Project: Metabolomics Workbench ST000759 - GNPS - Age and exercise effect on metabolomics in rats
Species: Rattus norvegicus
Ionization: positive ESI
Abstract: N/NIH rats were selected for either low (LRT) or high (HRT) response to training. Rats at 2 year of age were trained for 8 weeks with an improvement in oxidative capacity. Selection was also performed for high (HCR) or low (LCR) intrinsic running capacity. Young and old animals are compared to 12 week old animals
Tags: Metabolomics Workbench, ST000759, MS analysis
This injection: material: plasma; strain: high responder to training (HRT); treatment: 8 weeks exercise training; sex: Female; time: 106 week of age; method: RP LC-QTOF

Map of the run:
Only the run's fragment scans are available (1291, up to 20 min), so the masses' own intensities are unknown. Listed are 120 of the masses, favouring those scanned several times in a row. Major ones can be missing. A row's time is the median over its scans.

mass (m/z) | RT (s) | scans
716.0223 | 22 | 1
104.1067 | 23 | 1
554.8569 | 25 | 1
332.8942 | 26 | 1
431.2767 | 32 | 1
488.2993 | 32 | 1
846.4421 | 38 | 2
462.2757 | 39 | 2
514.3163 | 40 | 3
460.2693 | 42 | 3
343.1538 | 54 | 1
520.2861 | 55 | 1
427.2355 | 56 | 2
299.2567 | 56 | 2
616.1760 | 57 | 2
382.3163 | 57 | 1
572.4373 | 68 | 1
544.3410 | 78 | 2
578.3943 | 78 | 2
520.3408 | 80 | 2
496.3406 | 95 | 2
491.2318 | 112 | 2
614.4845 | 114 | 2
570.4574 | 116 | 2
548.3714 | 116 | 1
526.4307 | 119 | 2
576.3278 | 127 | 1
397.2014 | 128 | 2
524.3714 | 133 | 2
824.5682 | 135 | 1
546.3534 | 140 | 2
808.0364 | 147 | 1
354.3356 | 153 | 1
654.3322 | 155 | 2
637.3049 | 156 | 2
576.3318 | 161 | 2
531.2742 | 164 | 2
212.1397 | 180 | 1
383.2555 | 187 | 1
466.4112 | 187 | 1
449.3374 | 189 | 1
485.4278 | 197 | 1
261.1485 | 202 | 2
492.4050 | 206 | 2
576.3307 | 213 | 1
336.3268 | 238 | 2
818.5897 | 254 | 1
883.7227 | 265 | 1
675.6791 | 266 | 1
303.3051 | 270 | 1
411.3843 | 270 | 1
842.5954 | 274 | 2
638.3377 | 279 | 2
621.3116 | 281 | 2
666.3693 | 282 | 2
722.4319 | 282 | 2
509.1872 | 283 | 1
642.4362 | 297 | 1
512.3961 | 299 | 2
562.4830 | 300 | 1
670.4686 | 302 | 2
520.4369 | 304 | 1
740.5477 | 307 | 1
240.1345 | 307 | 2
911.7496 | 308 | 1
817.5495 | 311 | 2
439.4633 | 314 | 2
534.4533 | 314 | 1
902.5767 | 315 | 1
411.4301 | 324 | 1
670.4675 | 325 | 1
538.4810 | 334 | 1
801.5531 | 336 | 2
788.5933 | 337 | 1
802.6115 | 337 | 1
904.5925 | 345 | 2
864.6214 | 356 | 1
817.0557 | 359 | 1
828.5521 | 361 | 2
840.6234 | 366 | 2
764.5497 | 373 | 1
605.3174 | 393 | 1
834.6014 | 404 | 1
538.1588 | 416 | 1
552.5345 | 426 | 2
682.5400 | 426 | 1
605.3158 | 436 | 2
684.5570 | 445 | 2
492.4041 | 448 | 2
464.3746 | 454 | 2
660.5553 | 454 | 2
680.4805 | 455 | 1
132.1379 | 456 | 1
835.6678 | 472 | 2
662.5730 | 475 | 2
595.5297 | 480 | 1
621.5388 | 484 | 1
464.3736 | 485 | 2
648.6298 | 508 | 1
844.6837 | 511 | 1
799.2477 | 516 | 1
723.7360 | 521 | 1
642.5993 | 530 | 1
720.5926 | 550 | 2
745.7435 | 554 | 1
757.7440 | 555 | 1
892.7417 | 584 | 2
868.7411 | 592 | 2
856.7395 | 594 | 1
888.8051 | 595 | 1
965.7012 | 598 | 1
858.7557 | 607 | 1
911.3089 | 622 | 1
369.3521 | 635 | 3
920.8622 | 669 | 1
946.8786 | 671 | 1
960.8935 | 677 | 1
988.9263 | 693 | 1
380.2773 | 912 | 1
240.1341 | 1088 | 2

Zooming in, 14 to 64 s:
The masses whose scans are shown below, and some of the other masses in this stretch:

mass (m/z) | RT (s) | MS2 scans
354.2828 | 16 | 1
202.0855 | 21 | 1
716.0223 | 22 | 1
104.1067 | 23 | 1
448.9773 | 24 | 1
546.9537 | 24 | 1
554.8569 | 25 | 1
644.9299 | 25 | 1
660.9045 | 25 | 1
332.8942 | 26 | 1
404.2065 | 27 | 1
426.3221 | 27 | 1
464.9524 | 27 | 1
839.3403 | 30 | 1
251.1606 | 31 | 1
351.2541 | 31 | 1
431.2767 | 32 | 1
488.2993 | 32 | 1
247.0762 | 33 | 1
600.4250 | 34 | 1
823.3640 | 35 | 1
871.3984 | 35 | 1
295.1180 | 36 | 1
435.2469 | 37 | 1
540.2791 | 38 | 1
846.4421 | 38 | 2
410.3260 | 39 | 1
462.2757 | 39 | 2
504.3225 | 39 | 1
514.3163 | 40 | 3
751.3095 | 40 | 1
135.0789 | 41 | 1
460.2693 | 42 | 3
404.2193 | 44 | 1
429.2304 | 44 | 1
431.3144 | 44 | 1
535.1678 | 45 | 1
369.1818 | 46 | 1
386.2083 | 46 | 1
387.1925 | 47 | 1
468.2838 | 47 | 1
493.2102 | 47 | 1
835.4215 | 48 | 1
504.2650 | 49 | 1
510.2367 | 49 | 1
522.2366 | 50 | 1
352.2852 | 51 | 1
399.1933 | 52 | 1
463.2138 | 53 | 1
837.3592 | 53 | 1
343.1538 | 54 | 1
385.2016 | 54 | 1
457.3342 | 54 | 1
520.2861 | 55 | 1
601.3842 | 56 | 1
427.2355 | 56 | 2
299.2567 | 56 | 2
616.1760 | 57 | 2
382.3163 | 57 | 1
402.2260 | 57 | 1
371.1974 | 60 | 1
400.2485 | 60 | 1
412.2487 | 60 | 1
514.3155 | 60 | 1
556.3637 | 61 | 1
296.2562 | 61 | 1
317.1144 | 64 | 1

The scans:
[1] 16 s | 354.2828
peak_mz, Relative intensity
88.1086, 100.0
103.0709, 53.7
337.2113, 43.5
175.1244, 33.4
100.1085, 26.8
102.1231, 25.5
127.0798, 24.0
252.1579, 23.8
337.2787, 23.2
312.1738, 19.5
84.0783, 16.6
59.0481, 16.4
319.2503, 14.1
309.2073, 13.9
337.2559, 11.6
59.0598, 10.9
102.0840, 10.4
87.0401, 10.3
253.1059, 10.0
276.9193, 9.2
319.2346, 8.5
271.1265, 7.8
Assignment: Precursor loses NH3 to 337.2559. Low-mass fragments fit 59.0598 C2H7N2+. No formula scored well. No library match.

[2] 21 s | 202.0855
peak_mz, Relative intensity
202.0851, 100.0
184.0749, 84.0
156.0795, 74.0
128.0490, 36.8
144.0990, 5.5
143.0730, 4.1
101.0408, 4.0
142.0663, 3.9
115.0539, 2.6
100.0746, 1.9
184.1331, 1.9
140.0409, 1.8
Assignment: Precursor loses H2O to 184.0749, CH2O2 to 156.0795. Low-mass fragments fit 128.0490 C9H6N+. No formula scored well. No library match.

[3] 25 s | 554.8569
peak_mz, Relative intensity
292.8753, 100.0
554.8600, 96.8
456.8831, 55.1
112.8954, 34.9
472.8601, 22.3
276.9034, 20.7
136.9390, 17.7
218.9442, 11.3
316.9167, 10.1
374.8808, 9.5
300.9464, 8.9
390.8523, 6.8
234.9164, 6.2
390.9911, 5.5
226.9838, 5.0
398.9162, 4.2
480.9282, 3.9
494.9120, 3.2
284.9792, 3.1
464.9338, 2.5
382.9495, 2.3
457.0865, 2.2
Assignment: Likely inorganic or metal-containing ion.

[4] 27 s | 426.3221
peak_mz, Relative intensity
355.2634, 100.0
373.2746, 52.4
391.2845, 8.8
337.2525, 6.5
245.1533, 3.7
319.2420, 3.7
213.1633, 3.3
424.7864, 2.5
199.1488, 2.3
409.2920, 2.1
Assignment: Putatively cholic acid (C24H40O5, [M+NH4]+): CC(CCC(=O)O)C1CCC2C3C(O)CC4CC(O)CCC4(C)C3CC(O)C12C.
Peaks: 199.1488 C15H19+ | 213.1633 C16H21+ | 337.2525 C24H33O+ | 355.2634 C24H35O2+ | 373.2746 C24H37O3+ (loss of 2 H2O + NH3) | 391.2845 C24H39O4+ (loss of H2O + NH3)

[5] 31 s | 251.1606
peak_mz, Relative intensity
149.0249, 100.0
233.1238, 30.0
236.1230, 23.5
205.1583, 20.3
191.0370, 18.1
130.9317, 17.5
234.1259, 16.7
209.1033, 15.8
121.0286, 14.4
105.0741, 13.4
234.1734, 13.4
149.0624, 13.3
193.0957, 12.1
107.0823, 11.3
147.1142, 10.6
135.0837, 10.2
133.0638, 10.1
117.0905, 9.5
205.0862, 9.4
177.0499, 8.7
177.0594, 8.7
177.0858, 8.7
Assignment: Ion formula probably C10H23N2O5+. This spectrum alone may not be enough to confirm it.

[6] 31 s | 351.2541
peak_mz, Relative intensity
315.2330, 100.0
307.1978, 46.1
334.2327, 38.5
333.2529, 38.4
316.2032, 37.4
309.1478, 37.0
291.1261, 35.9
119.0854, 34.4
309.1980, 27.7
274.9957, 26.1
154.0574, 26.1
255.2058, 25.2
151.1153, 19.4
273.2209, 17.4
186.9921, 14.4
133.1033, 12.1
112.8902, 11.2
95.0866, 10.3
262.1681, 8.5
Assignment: Ion formula probably C21H35O4+.

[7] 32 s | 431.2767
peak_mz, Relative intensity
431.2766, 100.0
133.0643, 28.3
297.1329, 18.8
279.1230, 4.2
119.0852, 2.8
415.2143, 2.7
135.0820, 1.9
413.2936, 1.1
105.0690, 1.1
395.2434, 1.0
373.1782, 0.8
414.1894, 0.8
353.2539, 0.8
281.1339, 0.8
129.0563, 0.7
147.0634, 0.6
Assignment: Appears at about the same time as scan 4, and the two masses fit one molecule, C24H40O5, as [M+NH4]+ there and [M+Na]+ here. Tentatively cholic acid, CC(CCC(=O)O)C1CCC2C3C(O)CC4CC(O)CCC4(C)C3CC(O)C12C (C24H40O5, [M+Na]+). Class: Steroids and steroid derivatives. This ion alone may not settle the call.
Peaks: 119.0852 C9H11+ | 133.0643 C9H9O+ | 431.2766 precursor

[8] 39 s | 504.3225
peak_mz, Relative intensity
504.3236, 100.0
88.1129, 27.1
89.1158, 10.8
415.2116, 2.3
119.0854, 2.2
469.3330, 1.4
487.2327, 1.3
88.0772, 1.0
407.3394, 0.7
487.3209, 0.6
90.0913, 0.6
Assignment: Low-mass fragments fit 119.0854 C9H11+, 88.1129 C5H14N+. No formula scored well. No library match.

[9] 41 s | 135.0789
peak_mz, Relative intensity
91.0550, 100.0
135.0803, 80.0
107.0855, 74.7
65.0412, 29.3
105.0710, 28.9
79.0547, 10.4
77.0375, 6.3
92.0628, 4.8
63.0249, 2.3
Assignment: Low-mass fragments fit 107.0855 C8H11+, 91.0550 C7H7+, 79.0547 C6H7+. No formula scored well. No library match.

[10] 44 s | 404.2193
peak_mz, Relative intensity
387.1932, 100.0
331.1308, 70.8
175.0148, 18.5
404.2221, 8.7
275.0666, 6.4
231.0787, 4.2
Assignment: Likely metal adduct ion.

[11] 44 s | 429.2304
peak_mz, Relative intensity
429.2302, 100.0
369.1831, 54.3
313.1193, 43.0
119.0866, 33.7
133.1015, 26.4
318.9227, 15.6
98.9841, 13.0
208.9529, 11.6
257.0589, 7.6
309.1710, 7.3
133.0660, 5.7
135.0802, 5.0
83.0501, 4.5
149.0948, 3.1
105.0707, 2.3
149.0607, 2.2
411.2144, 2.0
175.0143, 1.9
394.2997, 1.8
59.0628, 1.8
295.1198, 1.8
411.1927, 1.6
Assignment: Low-mass fragments fit 133.1015 C10H13+, 119.0866 C9H11+, 83.0501 C5H7O+. No formula scored well. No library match.

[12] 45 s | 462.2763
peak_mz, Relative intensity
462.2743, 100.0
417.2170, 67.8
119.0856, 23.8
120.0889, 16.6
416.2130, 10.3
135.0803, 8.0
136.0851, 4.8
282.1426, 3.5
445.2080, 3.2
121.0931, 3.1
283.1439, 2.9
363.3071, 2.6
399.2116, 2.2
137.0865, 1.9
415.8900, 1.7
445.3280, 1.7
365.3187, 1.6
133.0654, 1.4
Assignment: Precursor loses C2H7N to 417.2170. Low-mass fragments fit 119.0856 C9H11+. No formula scored well. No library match.

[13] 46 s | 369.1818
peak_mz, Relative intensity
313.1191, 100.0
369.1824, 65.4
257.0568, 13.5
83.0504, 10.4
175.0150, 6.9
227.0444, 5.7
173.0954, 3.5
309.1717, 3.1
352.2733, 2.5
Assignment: Ion formula probably C21H25N2O4+.
Peaks: 227.0444 C12H7N2O3+ | 257.0568 C13H9N2O4+ | 313.1191 C17H17N2O4+ (loss of C4H8) | 369.1824 precursor

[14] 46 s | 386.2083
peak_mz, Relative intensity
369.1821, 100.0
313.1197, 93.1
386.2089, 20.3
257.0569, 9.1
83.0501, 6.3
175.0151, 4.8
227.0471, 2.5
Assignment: Ion formula probably C19H33NO5P+.
Peaks: 83.0501 C5H7O+ | 175.0151 C6H8O4P+ | 257.0569 C11H14O5P+ | 313.1197 C15H22O5P+ (loss of C4H11N) | 369.1821 C19H30O5P+ (loss of NH3) | 386.2089 precursor

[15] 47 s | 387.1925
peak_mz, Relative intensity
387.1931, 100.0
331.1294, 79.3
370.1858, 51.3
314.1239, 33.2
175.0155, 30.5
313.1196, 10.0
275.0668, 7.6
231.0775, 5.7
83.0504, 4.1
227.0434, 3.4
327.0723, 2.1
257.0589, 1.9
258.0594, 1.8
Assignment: Ion formula probably C21H27N2O5+. A better scan would help confirm this.

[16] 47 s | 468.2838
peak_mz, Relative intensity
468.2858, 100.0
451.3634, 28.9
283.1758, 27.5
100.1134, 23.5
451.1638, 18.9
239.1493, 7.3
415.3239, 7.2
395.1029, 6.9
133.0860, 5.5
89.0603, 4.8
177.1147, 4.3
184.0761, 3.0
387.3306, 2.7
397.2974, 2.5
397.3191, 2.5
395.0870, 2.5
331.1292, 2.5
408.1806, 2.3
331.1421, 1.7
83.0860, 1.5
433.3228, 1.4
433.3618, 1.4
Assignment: Low-mass fragments fit 89.0603 C4H9O2+, 83.0860 C6H11+. No formula scored well. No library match.

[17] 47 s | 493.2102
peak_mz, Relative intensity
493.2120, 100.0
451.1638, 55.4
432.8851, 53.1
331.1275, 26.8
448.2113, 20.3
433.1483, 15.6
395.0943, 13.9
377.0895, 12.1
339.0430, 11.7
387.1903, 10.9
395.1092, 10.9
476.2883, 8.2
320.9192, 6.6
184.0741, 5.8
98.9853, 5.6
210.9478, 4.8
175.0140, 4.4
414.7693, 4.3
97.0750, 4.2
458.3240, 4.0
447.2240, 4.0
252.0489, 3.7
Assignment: Ion formula probably C22H39O8P2+. This ion alone may not settle the call.

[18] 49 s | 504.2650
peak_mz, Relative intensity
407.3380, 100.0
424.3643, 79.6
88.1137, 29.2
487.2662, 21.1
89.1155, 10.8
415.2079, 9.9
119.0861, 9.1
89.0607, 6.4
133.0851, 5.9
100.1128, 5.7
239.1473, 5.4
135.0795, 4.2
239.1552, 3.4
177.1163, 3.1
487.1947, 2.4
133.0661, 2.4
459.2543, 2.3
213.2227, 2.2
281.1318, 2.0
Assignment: Low-mass fragments fit 119.0861 C9H11+, 100.1128 C6H14N+, 89.0607 C4H9O2+. No formula scored well. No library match.

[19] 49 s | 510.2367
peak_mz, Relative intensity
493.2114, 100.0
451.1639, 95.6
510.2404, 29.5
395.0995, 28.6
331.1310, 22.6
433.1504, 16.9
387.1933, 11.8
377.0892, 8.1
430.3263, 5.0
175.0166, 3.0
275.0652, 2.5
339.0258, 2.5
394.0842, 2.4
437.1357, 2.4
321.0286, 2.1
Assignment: Likely formula C22H38O8P2 ([M+NH4]+, ion C22H42NO8P2+).
Peaks: 451.1639 C19H33O8P2+ (loss of C3H9N) | 493.2114 C22H39O8P2+ (loss of NH3) | 510.2404 precursor

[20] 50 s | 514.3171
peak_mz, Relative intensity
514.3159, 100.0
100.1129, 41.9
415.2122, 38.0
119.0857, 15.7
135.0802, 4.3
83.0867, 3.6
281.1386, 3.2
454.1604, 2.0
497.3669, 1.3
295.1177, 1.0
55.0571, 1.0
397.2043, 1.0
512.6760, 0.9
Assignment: Formula candidates: C30H44NO6+ 0.52. If C30H44NO6+: assigned ions: 415.2122 C24H31O6+, 281.1386 C15H21O5+, 135.0802 C9H11O+, 119.0857 C9H11+, 100.1129 C6H14N+. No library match.

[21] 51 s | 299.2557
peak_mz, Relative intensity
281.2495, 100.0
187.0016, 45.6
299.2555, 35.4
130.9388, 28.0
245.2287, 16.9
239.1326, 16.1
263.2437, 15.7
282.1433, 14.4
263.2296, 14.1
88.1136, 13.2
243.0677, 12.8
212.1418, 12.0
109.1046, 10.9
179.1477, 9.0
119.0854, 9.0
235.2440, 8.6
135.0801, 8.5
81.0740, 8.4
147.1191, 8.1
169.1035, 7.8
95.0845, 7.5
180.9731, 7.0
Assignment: No formula scored well. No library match.

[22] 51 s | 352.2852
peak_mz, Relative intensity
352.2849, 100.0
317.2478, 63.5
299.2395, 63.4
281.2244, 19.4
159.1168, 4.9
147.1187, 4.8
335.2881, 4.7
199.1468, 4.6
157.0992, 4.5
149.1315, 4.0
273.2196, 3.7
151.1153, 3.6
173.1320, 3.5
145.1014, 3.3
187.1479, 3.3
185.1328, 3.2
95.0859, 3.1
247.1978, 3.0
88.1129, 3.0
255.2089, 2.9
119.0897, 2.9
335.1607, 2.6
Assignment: The ion is C21H38NO3+. A better scan would help confirm this.

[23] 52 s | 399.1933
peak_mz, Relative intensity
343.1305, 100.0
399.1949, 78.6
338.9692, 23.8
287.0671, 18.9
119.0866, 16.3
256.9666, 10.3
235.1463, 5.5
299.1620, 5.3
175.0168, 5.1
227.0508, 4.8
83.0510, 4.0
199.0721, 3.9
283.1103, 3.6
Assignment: Precursor loses C4H8 to 343.1305. Low-mass fragments fit 119.0866 C9H11+. No formula scored well. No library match.

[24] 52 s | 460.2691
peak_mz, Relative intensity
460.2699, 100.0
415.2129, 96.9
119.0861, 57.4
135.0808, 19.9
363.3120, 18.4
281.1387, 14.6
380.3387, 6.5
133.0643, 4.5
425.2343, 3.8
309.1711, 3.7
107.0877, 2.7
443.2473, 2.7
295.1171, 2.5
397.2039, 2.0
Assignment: Ion formula probably C26H38NO6+.
Peaks: 119.0861 C9H11+ | 133.0643 C9H9O+ | 135.0808 C9H11O+ | 281.1387 C15H21O5+ | 415.2129 C24H31O6+ (loss of C2H7N) | 460.2699 precursor

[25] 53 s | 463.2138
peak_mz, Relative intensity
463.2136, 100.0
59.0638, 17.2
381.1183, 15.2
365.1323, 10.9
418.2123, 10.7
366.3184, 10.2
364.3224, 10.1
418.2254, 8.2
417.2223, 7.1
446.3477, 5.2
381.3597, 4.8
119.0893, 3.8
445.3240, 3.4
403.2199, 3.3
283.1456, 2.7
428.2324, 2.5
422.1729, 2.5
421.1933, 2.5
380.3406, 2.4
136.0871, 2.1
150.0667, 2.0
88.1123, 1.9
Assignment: Low-mass fragments fit 88.1123 C5H14N+. No formula scored well. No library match.

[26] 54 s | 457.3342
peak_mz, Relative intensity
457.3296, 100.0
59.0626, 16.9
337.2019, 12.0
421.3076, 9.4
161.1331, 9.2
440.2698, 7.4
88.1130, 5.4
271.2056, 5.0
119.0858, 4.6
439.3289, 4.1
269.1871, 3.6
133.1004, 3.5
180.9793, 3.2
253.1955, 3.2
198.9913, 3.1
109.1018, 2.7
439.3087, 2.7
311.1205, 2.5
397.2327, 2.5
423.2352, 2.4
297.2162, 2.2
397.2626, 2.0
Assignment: Low-mass fragments fit 161.1331 C12H17+, 119.0858 C9H11+, 109.1018 C8H13+, 88.1130 C5H14N+. No formula scored well. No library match.

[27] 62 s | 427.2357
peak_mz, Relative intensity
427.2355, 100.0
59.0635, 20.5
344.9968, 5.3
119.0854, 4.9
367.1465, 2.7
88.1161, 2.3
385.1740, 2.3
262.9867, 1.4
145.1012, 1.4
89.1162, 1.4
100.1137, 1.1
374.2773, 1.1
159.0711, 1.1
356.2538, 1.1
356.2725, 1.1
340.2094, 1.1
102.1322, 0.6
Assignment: Low-mass fragments fit 145.1012 C11H13+, 119.0854 C9H11+. No formula scored well. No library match.

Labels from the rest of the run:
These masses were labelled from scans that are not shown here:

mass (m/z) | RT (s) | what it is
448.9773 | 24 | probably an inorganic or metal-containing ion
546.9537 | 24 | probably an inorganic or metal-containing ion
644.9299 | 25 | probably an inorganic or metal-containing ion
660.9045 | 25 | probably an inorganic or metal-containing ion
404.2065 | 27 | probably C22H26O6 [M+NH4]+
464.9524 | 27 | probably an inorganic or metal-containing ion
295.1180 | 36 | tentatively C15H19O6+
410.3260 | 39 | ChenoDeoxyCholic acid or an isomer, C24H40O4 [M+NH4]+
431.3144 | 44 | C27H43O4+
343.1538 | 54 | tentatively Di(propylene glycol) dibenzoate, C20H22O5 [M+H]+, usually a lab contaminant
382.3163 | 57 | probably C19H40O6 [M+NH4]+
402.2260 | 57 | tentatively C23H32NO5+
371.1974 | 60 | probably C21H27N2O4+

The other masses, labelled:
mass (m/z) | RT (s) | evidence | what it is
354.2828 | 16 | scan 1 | unknown
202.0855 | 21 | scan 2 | unknown
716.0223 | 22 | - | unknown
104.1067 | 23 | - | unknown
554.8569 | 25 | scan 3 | probably an inorganic or metal-containing ion
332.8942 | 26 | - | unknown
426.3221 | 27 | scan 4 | putatively cholic acid, C24H40O5 [M+NH4]+
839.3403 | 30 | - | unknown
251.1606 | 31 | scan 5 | tentatively C10H23N2O5+
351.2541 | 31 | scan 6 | tentatively C21H35O4+
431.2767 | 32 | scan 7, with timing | probably [M+Na]+ of the molecule that gives 426.3221 (putatively cholic acid)
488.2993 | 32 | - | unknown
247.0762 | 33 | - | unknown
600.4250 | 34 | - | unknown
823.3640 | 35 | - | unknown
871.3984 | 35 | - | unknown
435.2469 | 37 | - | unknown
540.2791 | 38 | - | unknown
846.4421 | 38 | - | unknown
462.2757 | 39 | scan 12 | unknown
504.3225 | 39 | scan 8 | unknown
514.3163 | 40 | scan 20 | unknown
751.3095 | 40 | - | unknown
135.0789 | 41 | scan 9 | unknown
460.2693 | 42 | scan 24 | tentatively C26H38NO6+
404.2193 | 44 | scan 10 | probably a metal adduct ion
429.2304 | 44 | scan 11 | unknown
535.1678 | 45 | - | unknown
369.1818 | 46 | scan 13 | tentatively C21H25N2O4+
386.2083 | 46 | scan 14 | tentatively C19H33NO5P+
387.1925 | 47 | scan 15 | tentatively C21H27N2O5+
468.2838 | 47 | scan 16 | unknown
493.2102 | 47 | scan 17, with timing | probably [M+H]+ of the molecule that gives 510.2367 (C22H38O8P2)
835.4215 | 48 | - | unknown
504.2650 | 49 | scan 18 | unknown
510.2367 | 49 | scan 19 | probably C22H38O8P2 [M+NH4]+
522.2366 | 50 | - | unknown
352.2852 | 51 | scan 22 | probably C21H38NO3+
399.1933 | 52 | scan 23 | unknown
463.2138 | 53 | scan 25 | unknown
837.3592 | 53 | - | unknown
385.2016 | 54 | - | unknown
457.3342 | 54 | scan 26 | unknown
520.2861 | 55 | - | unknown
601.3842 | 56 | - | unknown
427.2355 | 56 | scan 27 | unknown
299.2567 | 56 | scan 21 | unknown
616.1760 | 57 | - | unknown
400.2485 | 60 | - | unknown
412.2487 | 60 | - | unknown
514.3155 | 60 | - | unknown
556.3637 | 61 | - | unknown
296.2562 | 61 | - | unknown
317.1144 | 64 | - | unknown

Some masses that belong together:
- At 27 s, 2 masses probably come from one molecule, putatively cholic acid (C24H40O5): 426.3221 [M+NH4]+ and 431.2767 [M+Na]+.
- At 49 s, 2 masses probably come from one molecule, C22H38O8P2: 510.2367 [M+NH4]+ and 493.2102 [M+H]+.